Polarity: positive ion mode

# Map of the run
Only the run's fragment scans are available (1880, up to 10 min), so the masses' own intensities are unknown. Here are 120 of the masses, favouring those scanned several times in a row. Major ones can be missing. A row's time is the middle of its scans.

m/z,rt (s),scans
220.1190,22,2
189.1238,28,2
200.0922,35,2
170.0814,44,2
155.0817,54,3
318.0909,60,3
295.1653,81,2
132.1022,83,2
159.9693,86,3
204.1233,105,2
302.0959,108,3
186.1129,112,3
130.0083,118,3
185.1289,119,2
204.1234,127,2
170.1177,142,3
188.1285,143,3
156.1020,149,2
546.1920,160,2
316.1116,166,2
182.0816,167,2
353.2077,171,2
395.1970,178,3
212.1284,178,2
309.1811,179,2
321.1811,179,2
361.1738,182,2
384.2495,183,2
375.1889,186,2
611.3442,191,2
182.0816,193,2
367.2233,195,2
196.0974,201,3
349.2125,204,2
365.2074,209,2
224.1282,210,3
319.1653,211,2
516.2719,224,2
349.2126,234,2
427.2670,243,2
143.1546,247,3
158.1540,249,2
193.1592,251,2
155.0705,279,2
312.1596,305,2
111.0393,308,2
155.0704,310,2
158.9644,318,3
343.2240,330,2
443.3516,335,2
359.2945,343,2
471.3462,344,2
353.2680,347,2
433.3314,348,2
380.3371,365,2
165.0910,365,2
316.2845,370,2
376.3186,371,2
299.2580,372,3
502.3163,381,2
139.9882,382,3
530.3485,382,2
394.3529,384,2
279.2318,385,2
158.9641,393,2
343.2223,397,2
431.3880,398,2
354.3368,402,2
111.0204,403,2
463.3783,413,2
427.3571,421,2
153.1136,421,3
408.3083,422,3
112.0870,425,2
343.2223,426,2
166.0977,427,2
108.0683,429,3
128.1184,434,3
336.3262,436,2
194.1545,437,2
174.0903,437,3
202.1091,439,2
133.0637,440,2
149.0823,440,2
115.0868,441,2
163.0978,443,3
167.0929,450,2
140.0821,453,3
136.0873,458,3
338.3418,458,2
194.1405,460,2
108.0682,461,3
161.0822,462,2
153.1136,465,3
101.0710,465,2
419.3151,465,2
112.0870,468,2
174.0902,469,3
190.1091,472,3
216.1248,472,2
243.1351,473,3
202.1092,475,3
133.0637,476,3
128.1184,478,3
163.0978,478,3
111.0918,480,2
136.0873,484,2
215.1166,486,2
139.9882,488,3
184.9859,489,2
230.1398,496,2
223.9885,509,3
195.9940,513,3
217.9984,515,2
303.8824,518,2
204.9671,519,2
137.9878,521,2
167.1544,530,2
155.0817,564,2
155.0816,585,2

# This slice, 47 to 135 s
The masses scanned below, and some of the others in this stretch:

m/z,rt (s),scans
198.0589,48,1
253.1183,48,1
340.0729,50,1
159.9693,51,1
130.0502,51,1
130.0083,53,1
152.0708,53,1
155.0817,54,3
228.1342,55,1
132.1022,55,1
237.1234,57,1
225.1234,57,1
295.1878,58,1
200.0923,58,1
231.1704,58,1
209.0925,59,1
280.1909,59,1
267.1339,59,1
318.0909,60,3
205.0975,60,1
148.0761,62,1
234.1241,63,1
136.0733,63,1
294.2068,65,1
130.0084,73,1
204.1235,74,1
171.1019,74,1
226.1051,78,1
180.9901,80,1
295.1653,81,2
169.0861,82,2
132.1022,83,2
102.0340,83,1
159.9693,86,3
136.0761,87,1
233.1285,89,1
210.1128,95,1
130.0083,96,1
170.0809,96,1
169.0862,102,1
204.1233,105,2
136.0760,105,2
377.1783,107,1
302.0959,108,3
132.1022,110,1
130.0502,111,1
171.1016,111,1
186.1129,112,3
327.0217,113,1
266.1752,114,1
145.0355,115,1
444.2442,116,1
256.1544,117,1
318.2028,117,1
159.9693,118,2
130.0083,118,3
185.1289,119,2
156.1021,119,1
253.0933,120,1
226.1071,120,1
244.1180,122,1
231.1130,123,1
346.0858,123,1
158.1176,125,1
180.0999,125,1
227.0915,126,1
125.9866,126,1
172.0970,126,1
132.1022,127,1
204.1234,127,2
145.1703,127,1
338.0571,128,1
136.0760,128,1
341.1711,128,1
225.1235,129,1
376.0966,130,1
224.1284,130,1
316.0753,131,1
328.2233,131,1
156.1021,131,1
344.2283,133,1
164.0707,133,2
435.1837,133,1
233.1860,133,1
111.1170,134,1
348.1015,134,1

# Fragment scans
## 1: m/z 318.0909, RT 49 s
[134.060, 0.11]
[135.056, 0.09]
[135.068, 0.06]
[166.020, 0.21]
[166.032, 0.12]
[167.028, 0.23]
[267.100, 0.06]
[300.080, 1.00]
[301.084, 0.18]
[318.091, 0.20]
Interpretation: C15H16N3O3S+; most likely C15H15N3O3S as [M+H]+. No structure assigned.
Peak assignments: 318.091 C15H16N3O3S+ precursor; 300.080 C15H14N3O2S+; 167.028 C7H7N2OS+; 166.032 C8H8NOS+; 166.020 C7H6N2OS+•; 135.056 C7H7N2O+; 134.060 C8H8NO+
Candidates for C15H15N3O3S [M+H]+, with the chance of each: Cc1c(CSc2nc3ccc(O)cc3[nH]2)[nH]cc(CO)c1=O (in silico): 0.10; something else: 0.90

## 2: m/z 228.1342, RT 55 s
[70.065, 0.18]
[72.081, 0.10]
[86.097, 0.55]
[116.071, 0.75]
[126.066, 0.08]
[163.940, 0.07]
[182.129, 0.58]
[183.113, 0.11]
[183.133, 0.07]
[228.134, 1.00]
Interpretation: C10H18N3O3+; most likely C10H17N3O3 as [M+H]+. No structure assigned. Class: Carboxylic acids and derivatives.
Peak assignments: 228.134 C10H18N3O3+ precursor; 183.113 C9H15N2O2+; 182.129 C9H16N3O+; 126.066 C5H8N3O+; 116.071 C5H10NO2+; 86.097 C5H12N+; 72.081 C4H10N+; 70.065 C4H8N+
Candidates for C10H17N3O3 [M+H]+, with the chance of each: CCC(C)C(NC(=O)C=CC(=N)N)C(=O)O (in silico): 0.19; something else: 0.81

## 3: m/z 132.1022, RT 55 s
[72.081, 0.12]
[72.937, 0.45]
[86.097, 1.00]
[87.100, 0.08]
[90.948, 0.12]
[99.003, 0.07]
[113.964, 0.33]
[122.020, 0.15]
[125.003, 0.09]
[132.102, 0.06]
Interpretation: C6H14NO2+; most likely C6H13NO2 as [M+H]+. No structure assigned. Class: Carboxylic acids and derivatives.
Peak assignments: 132.102 C6H14NO2+ precursor; 86.097 C5H12N+; 72.081 C4H10N+
Candidates for C6H13NO2 [M+H]+, with the chance of each: Leucine, CC(C)CC(N)C(=O)O: 0.29; Isoleucine, CCC(C)C(N)C(=O)O: 0.12; Norleucine, CCCCC(N)C(=O)O: 0.05; something else: 0.54

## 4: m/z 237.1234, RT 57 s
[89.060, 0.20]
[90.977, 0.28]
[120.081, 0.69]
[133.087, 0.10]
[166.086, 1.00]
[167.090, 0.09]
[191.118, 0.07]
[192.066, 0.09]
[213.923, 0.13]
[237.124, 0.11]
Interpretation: Ion formula C12H17N2O3+; adduct and structure open. Class: Carboxylic acids and derivatives.
Peak assignments: 237.124 C12H17N2O3+ precursor; 192.066 C10H10NO3+; 191.118 C11H15N2O+; 166.086 C9H12NO2+; 120.081 C8H10N+
Candidates for C12H16N2O3 [M+H]+, with the chance of each: Ala-phe, CC(N)C(=O)NC(Cc1ccccc1)C(=O)O: 0.29; 2-(ethylcarbamoylamino)-3-phenylpropanoic acid, CCNC(=O)NC(Cc1ccccc1)C(=O)O: 0.08; beta-Ala-Phe, NCCC(=O)NC(Cc1ccccc1)C(=O)O: 0.03; something else: 0.60

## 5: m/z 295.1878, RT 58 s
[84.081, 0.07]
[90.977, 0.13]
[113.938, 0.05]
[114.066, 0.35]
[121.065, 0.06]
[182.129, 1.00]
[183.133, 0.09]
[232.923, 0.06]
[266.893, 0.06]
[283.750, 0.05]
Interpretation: Candidate ion formulas, none certain: C13H23N6O2+, score 0.16. Low-mass fragments fit 114.066 C4H8N3O+, 84.081 C5H10N+.

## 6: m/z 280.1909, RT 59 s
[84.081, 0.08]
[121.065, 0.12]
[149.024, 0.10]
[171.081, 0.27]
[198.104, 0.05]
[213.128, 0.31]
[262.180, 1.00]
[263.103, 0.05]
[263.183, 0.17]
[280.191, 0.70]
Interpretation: C16H26NO3+; most likely C16H25NO3 as [M+H]+. No structure assigned.
Peak assignments: 280.191 C16H26NO3+ precursor; 262.180 C16H24NO2+; 213.128 C15H17O+; 149.024 C8H5O3+; 121.065 C8H9O+; 84.081 C5H10N+
Candidates for C16H25NO3 [M+H]+, with the chance of each: CNCC(c1ccc(OC)cc1)C1(O)CCC(O)CC1 (in silico): 0.13; something else: 0.87

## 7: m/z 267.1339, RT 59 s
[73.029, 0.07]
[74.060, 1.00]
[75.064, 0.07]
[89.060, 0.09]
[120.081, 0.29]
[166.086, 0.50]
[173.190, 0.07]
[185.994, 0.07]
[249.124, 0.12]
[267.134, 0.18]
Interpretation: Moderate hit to H-Thr-Phe-OH, CC(O)C(N)C(=O)NC(Cc1ccccc1)C(=O)O; C13H18N2O4 as [M+H]+. The formula is firmer than the structure.
Peak assignments: 267.134 C13H19N2O4+ precursor; 249.124 C13H17N2O3+; 166.086 C9H12NO2+; 120.081 C8H10N+; 74.060 C3H8NO+; 73.029 C3H5O2+

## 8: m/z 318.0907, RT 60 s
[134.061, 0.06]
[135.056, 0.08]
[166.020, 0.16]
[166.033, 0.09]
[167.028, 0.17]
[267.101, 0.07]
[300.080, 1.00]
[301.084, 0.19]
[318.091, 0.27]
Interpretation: C15H16N3O3S+; most likely C15H15N3O3S as [M+H]+. No structure assigned.
Peak assignments: 318.091 C15H16N3O3S+ precursor; 300.080 C15H14N3O2S+; 167.028 C7H7N2OS+; 166.033 C8H8NOS+; 166.020 C7H6N2OS+•; 135.056 C7H7N2O+; 134.061 C8H8NO+
Candidates for C15H15N3O3S [M+H]+, with the chance of each: Cc1c(CSc2nc3ccc(O)cc3[nH]2)[nH]cc(CO)c1=O (in silico): 0.10; something else: 0.90

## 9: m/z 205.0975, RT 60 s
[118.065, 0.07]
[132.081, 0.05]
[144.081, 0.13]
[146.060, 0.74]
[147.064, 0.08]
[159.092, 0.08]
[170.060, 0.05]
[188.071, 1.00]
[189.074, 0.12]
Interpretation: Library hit: Tryptophan; C11H12N2O2; [M+H]+; NC(Cc1c[nH]c2ccccc12)C(=O)O. Could also be O=C(O)CNCc1c[nH]c2ccccc12.
Peak assignments: 188.071 C11H10NO2+; 170.060 C11H8NO+; 159.092 C10H11N2+; 146.060 C9H8NO+; 144.081 C10H10N+; 132.081 C9H10N+; 118.065 C8H8N+

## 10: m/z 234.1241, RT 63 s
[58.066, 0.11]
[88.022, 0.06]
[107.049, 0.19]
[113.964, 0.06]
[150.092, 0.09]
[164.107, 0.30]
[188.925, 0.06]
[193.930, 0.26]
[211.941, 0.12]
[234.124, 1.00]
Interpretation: C12H16N3O2+; most likely C12H15N3O2 as [M+H]+. No structure assigned. A better scan would help confirm this.
Peak assignments: 234.124 C12H16N3O2+ precursor; 164.107 C10H14NO+; 150.092 C9H12NO+; 107.049 C7H7O+; 58.066 C3H8N+
Candidates for C12H15N3O2 [M+H]+, with the chance of each: CC1(C)C(=O)NC(=N)N1Cc1cccc(O)c1: 0.05; CN1C(N)=NC(=O)C1(C)Cc1ccc(O)cc1 (in silico): 0.04; CC1(CCc2ccc(O)cc2)NC(=O)NC1=N: 0.03; something else: 0.88

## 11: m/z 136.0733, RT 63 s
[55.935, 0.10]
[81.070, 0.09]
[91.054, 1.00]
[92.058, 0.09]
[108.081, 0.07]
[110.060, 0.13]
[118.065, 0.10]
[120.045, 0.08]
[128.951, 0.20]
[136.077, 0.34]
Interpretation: Ion formula C8H10NO+; adduct and structure open.
Peak assignments: 136.077 C8H10NO+ precursor; 120.045 C7H6NO+; 118.065 C8H8N+; 110.060 C6H8NO+; 108.081 C7H10N+; 91.054 C7H7+; 81.070 C6H9+

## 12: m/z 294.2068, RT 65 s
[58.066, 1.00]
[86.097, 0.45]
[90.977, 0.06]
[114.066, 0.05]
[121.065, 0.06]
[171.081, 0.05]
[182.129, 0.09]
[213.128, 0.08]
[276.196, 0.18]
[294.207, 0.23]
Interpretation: Ion formula C17H28NO3+; adduct and structure open. Class: Phenol ethers.
Peak assignments: 294.207 C17H28NO3+ precursor; 276.196 C17H26NO2+; 213.128 C15H17O+; 121.065 C8H9O+; 86.097 C5H12N+; 58.066 C3H8N+

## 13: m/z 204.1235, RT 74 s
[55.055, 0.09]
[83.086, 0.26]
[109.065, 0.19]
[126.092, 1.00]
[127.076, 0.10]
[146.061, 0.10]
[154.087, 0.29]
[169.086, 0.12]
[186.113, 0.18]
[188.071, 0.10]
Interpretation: Ion formula C9H18NO4+; adduct and structure open.
Peak assignments: 186.113 C9H16NO3+; 169.086 C9H13O3+; 154.087 C8H12NO2+; 127.076 C7H11O2+; 126.092 C7H12NO+; 109.065 C7H9O+; 83.086 C6H11+; 55.055 C4H7+

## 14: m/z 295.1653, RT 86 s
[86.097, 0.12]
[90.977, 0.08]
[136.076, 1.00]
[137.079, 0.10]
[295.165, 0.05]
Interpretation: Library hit: H-Tyr-Ile-OH; C15H22N2O4; [M+H]+; c1cc(O)ccc1CC(N)C(=O)NC(C(=O)O)C(C)CC. The spectrum does not separate it from H-Tyr-Leu-OH (CC(C)CC(NC(=O)C(N)Cc1ccc(O)cc1)C(=O)O).
Peak assignments: 295.165 C15H23N2O4+ precursor; 136.076 C8H10NO+; 86.097 C5H12N+

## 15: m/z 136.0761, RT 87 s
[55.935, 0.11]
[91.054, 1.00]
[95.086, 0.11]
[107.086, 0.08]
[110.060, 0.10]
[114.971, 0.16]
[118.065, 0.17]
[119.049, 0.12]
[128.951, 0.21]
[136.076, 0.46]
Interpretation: Ion formula C8H10NO+; adduct and structure open.
Peak assignments: 136.076 C8H10NO+ precursor; 119.049 C8H7O+; 118.065 C8H8N+; 110.060 C6H8NO+; 91.054 C7H7+

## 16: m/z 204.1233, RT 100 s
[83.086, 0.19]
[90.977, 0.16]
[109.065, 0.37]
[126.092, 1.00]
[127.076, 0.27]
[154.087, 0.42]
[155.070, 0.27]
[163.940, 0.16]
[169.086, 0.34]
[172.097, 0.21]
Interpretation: Ion formula C9H18NO4+; adduct and structure open.
Peak assignments: 172.097 C8H14NO3+; 169.086 C9H13O3+; 155.070 C8H11O3+; 154.087 C8H12NO2+; 127.076 C7H11O2+; 126.092 C7H12NO+; 109.065 C7H9O+; 83.086 C6H11+

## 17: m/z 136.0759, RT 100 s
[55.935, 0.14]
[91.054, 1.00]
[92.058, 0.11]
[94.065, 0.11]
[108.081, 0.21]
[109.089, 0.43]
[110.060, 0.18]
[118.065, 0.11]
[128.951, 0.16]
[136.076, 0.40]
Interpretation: Ion formula C8H10NO+; adduct and structure open.
Peak assignments: 136.076 C8H10NO+ precursor; 118.065 C8H8N+; 110.060 C6H8NO+; 108.081 C7H10N+; 94.065 C6H8N+; 91.054 C7H7+

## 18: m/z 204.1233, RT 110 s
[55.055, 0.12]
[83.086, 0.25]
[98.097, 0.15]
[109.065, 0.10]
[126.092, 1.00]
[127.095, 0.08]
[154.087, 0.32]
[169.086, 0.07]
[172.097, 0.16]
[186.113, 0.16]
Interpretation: Ion formula C9H18NO4+; adduct and structure open.
Peak assignments: 186.113 C9H16NO3+; 172.097 C8H14NO3+; 169.086 C9H13O3+; 154.087 C8H12NO2+; 126.092 C7H12NO+; 109.065 C7H9O+; 98.097 C6H12N+; 83.086 C6H11+; 55.055 C4H7+

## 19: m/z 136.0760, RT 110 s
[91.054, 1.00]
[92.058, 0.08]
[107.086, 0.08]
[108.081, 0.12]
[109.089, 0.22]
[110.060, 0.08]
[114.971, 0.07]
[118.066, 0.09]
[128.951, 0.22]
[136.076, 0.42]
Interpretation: Ion formula C8H10NO+; adduct and structure open.
Peak assignments: 136.076 C8H10NO+ precursor; 118.066 C8H8N+; 110.060 C6H8NO+; 108.081 C7H10N+; 91.054 C7H7+

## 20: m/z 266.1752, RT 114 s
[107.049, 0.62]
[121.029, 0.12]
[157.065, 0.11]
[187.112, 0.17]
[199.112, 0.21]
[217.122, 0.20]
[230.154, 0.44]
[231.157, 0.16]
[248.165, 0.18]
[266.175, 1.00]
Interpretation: Ion formula C15H24NO3+; adduct and structure open.
Peak assignments: 266.175 C15H24NO3+ precursor; 248.165 C15H22NO2+; 230.154 C15H20NO+; 217.122 C14H17O2+; 199.112 C14H15O+; 187.112 C13H15O+; 121.029 C7H5O2+; 107.049 C7H7O+

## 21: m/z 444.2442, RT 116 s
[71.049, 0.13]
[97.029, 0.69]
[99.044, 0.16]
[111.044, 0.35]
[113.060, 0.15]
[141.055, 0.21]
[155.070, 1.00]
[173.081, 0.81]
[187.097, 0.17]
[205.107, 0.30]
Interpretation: C18H38NO11+; most likely C18H34O11 as [M+NH4]+. No structure assigned. Class: Organooxygen compounds.
Peak assignments: 205.107 C9H17O5+; 187.097 C9H15O4+; 173.081 C8H13O4+; 155.070 C8H11O3+; 141.055 C7H9O3+; 113.060 C6H9O2+; 111.044 C6H7O2+; 99.044 C5H7O2+; 97.029 C5H5O2+; 71.049 C4H7O+
Candidates for C18H34O11 [M+NH4]+, with the chance of each: COCC1OC(OC2C(COC)OC(O)C(OC)C2OC)C(OC)C(OC)C1O: 0.27; COCC1OC(OC2C(CO)OC(O)C(OC)C2OC)C(OC)C(OC)C1OC: 0.06; something else: 0.67

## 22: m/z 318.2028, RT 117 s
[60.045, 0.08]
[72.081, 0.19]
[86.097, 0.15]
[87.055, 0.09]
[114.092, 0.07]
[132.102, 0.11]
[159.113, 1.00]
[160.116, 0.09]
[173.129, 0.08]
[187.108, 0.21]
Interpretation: C14H28N3O5+; most likely C14H27N3O5 as [M+H]+. No structure assigned. Class: Carboxylic acids and derivatives.
Peak assignments: 187.108 C8H15N2O3+; 173.129 C8H17N2O2+; 159.113 C7H15N2O2+; 132.102 C6H14NO2+; 114.092 C6H12NO+; 87.055 C3H7N2O+; 86.097 C5H12N+; 72.081 C4H10N+; 60.045 C2H6NO+
Candidates for C14H27N3O5 [M+H]+, with the chance of each: Ser-Val-Leu, CC(C)CC(NC(=O)C(NC(=O)C(N)CO)C(C)C)C(=O)O: 0.15; Ser-Val-Ile, CCC(C)C(NC(=O)C(NC(=O)C(N)CO)C(C)C)C(=O)O: 0.12; something else: 0.73

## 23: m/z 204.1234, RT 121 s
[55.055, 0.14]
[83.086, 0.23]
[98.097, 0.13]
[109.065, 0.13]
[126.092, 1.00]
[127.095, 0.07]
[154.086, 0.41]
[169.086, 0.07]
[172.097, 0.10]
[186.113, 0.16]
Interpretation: Ion formula C9H18NO4+; adduct and structure open.
Peak assignments: 186.113 C9H16NO3+; 172.097 C8H14NO3+; 169.086 C9H13O3+; 154.086 C8H12NO2+; 126.092 C7H12NO+; 109.065 C7H9O+; 98.097 C6H12N+; 83.086 C6H11+; 55.055 C4H7+

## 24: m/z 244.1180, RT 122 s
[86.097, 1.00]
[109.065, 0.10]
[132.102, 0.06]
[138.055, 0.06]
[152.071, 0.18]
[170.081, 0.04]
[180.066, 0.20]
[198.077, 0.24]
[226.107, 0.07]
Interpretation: C11H18NO5+; most likely C11H17NO5 as [M+H]+. No structure assigned.
Peak assignments: 226.107 C11H16NO4+; 198.077 C9H12NO4+; 180.066 C9H10NO3+; 170.081 C8H12NO3+; 152.071 C8H10NO2+; 138.055 C7H8NO2+; 132.102 C6H14NO2+; 109.065 C7H9O+; 86.097 C5H12N+

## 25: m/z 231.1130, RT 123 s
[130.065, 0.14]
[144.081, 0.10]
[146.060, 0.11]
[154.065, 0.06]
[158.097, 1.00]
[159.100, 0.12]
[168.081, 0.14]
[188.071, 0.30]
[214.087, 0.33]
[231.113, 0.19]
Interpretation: [M+H]+, C13H14N2O2, CC1NC(C(=O)O)Cc2c1[nH]c1ccccc21, Tetrahydroharman-3-carboxylic acid [level 2]. Class: Alkaloids and derivatives > Harmala alkaloids.
Peak assignments: 231.113 C13H15N2O2+ precursor; 214.087 C13H12NO2+; 188.071 C11H10NO2+; 168.081 C12H10N+; 158.097 C11H12N+; 154.065 C11H8N+; 146.060 C9H8NO+; 144.081 C10H10N+; 130.065 C9H8N+ indolylmethyl (quinolinium)

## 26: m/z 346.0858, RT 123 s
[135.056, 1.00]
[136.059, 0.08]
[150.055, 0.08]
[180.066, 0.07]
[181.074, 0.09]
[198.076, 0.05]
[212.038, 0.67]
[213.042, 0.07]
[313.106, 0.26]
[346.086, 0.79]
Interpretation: C16H16N3O4S+; most likely C16H15N3O4S as [M+H]+. No structure assigned. Class: Benzimidazoles.
Peak assignments: 346.086 C16H16N3O4S+ precursor; 313.106 C16H15N3O4+•; 212.038 C9H10NO3S+; 198.076 C9H12NO4+; 180.066 C9H10NO3+; 150.055 C8H8NO2+; 135.056 C7H7N2O+
Candidates for C16H15N3O4S [M+H]+, with the chance of each: COc1c(C(=O)O)cnc(CSc2nc3ccc(O)cc3[nH]2)c1C (in silico): 0.19; something else: 0.81

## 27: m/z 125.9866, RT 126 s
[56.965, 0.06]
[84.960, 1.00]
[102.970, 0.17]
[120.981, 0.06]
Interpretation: Likely calcium adduct ion: CaC3H4NO2+.

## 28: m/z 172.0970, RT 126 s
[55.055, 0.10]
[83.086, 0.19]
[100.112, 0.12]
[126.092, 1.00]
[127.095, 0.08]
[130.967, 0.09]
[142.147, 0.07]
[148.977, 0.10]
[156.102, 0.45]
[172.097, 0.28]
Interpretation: C8H14NO3+; most likely C8H13NO3 as [M+H]+. No structure assigned. Class: Carboxylic acids and derivatives.
Peak assignments: 172.097 C8H14NO3+ precursor; 126.092 C7H12NO+; 100.112 C6H14N+; 83.086 C6H11+; 55.055 C4H7+

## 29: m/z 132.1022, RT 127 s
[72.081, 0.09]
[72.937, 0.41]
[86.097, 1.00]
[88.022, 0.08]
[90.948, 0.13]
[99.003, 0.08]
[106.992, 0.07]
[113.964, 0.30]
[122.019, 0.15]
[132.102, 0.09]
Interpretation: C6H14NO2+; most likely C6H13NO2 as [M+H]+. No structure assigned. Class: Carboxylic acids and derivatives.
Peak assignments: 132.102 C6H14NO2+ precursor; 86.097 C5H12N+; 72.081 C4H10N+
Candidates for C6H13NO2 [M+H]+, with the chance of each: Leucine, CC(C)CC(N)C(=O)O: 0.29; Isoleucine, CCC(C)C(N)C(=O)O: 0.12; Norleucine, CCCCC(N)C(=O)O: 0.05; something else: 0.54

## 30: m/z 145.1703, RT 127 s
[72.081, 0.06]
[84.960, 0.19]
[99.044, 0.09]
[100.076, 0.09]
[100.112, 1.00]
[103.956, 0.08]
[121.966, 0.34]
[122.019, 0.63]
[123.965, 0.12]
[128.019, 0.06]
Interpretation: C8H21N2+; most likely C8H20N2 as [M+H]+. No structure assigned. Some main peaks are unassigned, so the spectrum may be mixed.

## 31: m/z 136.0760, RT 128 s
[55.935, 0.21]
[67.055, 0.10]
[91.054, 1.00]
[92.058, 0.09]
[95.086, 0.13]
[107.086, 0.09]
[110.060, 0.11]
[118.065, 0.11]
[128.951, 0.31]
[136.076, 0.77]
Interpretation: Ion formula C8H10NO+; adduct and structure open.
Peak assignments: 136.076 C8H10NO+ precursor; 118.065 C8H8N+; 110.060 C6H8NO+; 91.054 C7H7+; 67.055 C5H7+

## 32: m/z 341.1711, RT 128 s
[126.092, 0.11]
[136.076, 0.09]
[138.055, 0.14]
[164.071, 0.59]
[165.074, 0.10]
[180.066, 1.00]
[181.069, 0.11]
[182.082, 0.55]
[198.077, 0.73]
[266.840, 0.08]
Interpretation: Best ion formula, uncertain: C16H25N2O6+. A better scan would help confirm this.
Peak assignments: 198.077 C9H12NO4+; 182.082 C9H12NO3+; 180.066 C9H10NO3+; 164.071 C9H10NO2+; 138.055 C7H8NO2+; 136.076 C8H10NO+; 126.092 C7H12NO+

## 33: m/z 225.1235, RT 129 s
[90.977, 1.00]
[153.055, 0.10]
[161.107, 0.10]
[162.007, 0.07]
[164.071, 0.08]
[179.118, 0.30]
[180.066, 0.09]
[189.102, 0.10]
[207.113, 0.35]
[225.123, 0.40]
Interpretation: Best ion formula, uncertain: C11H17N2O3+.

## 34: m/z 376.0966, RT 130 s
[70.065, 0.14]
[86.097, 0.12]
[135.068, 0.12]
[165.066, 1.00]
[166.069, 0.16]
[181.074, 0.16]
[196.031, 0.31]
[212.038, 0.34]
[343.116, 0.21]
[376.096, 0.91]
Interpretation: C17H18N3O5S+; most likely C17H17N3O5S as [M+H]+. No structure assigned. Class: Benzimidazoles.
Peak assignments: 376.096 C17H18N3O5S+ precursor; 343.116 C17H17N3O5+•; 212.038 C9H10NO3S+; 181.074 C9H11NO3+•; 165.066 C8H9N2O2+; 135.068 C8H9NO+•; 86.097 C5H12N+; 70.065 C4H8N+

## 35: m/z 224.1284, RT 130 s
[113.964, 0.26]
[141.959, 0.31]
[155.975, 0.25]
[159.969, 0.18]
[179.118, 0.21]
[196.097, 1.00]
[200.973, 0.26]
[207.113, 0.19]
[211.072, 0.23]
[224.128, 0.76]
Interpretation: Best ion formula, uncertain: C12H18NO3+. A better scan would help confirm this. Some main peaks are unassigned, so the spectrum may be mixed.

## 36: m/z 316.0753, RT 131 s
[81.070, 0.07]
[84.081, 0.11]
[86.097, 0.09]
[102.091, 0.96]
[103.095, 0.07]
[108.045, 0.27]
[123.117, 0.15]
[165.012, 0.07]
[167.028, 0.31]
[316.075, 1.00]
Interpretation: Formula only (level 4): C15H13N3O3S, [M+H]+.
Peak assignments: 316.075 C15H14N3O3S+ precursor; 167.028 C7H7N2OS+; 165.012 C7H5N2OS+; 108.045 C6H6NO+; 81.070 C6H9+

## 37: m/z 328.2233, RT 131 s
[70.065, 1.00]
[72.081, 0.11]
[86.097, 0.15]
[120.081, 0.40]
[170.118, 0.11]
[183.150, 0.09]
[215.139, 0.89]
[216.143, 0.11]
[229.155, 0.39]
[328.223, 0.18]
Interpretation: C16H30N3O4+; most likely C16H29N3O4 as [M+H]+. No structure assigned. Class: Carboxylic acids and derivatives.
Peak assignments: 328.223 C16H30N3O4+ precursor; 229.155 C11H21N2O3+; 215.139 C10H19N2O3+; 183.150 C10H19N2O+; 170.118 C9H16NO2+; 120.081 C8H10N+; 86.097 C5H12N+; 72.081 C4H10N+; 70.065 C4H8N+
Candidates for C16H29N3O4 [M+H]+, with the chance of each: Ile-Val-Pro, CCC(C)C(N)C(=O)NC(C(=O)N1CCCC1C(=O)O)C(C)C: 0.09; Ile-Pro-Val, CCC(C)C(N)C(=O)N1CCCC1C(=O)NC(C(=O)O)C(C)C: 0.07; Val-Ile-Pro, CCC(C)C(NC(=O)C(N)C(C)C)C(=O)N1CCCC1C(=O)O: 0.03; something else: 0.81

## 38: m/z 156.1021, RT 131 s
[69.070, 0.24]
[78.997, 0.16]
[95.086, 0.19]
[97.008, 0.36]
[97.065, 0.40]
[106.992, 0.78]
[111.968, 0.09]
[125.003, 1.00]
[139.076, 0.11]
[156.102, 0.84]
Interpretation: Ion formula C8H14NO2+; adduct and structure open. Some main peaks are unassigned, so the spectrum may be mixed.

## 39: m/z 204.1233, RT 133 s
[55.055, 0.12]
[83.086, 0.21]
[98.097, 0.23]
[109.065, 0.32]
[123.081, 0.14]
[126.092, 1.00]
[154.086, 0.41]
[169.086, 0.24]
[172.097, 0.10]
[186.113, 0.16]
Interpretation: Ion formula C9H18NO4+; adduct and structure open.
Peak assignments: 186.113 C9H16NO3+; 172.097 C8H14NO3+; 169.086 C9H13O3+; 154.086 C8H12NO2+; 126.092 C7H12NO+; 123.081 C8H11O+; 109.065 C7H9O+; 98.097 C6H12N+; 83.086 C6H11+; 55.055 C4H7+

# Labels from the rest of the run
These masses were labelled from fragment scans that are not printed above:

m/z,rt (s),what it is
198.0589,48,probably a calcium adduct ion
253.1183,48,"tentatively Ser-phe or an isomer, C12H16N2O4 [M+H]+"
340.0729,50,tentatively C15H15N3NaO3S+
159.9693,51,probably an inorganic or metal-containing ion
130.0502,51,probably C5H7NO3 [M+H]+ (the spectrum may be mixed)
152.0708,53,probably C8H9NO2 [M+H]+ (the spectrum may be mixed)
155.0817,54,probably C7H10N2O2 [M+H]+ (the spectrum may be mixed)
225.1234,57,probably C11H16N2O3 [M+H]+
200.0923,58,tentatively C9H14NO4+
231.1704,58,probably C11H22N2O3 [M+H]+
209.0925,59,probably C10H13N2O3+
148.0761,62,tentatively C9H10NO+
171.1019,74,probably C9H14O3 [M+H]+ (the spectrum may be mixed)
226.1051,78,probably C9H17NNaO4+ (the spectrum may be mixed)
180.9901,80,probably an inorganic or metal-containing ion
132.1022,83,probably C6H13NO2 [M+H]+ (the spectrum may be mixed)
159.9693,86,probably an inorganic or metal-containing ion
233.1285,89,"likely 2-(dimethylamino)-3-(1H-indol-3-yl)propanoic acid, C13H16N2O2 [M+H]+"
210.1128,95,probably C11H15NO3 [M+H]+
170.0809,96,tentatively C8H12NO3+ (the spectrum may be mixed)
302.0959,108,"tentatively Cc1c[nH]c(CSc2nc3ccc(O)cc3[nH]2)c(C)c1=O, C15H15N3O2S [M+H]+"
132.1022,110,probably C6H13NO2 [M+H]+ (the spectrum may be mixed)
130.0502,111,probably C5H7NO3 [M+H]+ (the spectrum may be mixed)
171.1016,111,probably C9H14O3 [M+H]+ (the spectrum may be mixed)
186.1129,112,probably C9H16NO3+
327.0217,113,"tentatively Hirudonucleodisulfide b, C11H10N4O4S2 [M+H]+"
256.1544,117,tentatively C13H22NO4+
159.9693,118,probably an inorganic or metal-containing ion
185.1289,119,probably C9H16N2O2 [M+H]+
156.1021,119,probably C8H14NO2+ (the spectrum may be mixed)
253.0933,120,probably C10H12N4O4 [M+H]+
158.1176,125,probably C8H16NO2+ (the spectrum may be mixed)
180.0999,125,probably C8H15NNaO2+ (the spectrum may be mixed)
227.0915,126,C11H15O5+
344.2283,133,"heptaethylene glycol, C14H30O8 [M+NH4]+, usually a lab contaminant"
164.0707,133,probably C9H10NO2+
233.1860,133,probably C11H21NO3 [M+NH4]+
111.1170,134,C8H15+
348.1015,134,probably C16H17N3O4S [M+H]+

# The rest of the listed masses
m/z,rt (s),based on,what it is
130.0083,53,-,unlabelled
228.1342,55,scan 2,probably C10H17N3O3 [M+H]+
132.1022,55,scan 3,probably C6H13NO2 [M+H]+
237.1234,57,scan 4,C12H17N2O3+
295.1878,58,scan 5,unlabelled
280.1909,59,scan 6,probably C16H25NO3 [M+H]+
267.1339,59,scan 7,"tentatively H-Thr-Phe-OH or an isomer, C13H18N2O4 [M+H]+"
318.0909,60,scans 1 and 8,probably C15H15N3O3S [M+H]+
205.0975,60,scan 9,"putatively Tryptophan or an isomer, C11H12N2O2 [M+H]+"
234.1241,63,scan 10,probably C12H15N3O2 [M+H]+
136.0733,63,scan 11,C8H10NO+
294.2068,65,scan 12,C17H28NO3+
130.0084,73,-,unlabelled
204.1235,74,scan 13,C9H18NO4+
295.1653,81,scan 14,"putatively H-Tyr-Ile-OH or an isomer, C15H22N2O4 [M+H]+"
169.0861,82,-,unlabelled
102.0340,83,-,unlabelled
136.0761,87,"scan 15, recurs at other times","C8H10NO+ (perhaps background, or a peak's tail)"
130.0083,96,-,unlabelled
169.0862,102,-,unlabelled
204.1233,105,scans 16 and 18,C9H18NO4+
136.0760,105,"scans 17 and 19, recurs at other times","C8H10NO+ (perhaps background, or a peak's tail)"
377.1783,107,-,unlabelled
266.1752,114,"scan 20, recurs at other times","C15H24NO3+ (perhaps background, or a peak's tail)"
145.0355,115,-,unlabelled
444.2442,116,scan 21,probably C18H34O11 [M+NH4]+
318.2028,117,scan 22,probably C14H27N3O5 [M+H]+
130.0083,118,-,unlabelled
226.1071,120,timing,probably [M+H-H2O]+ of the molecule that gives 244.1180 (C11H17NO5)
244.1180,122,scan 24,probably C11H17NO5 [M+H]+
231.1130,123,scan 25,"putatively Tetrahydroharman-3-carboxylic acid, C13H14N2O2 [M+H]+"
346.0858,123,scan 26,probably C16H15N3O4S [M+H]+
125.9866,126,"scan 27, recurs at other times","probably a calcium adduct ion (perhaps background, or a peak's tail)"
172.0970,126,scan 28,probably C8H13NO3 [M+H]+
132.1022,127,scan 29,probably C6H13NO2 [M+H]+
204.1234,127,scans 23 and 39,C9H18NO4+
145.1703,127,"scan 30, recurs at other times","probably C8H20N2 [M+H]+ (the spectrum may be mixed) (perhaps background, or a peak's tail)"
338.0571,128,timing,probably [M+Na]+ of the molecule that gives 316.0753 (C15H13N3O3S)
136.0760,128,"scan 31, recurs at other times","C8H10NO+ (perhaps background, or a peak's tail)"
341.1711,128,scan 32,tentatively C16H25N2O6+
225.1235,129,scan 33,tentatively C11H17N2O3+
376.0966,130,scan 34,probably C17H17N3O5S [M+H]+
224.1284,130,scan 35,tentatively C12H18NO3+ (the spectrum may be mixed)
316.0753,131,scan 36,probably C15H13N3O3S [M+H]+
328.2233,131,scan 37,probably C16H29N3O4 [M+H]+
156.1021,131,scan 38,probably C8H14NO2+ (the spectrum may be mixed)
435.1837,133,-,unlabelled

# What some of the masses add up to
- At 122 s, 2 masses probably come from one molecule, C11H17NO5: 244.1180 [M+H]+ and 226.1071 [M+H-H2O]+.
- At 131 s, 2 masses probably come from one molecule, C15H13N3O3S: 316.0753 [M+H]+ and 338.0571 [M+Na]+.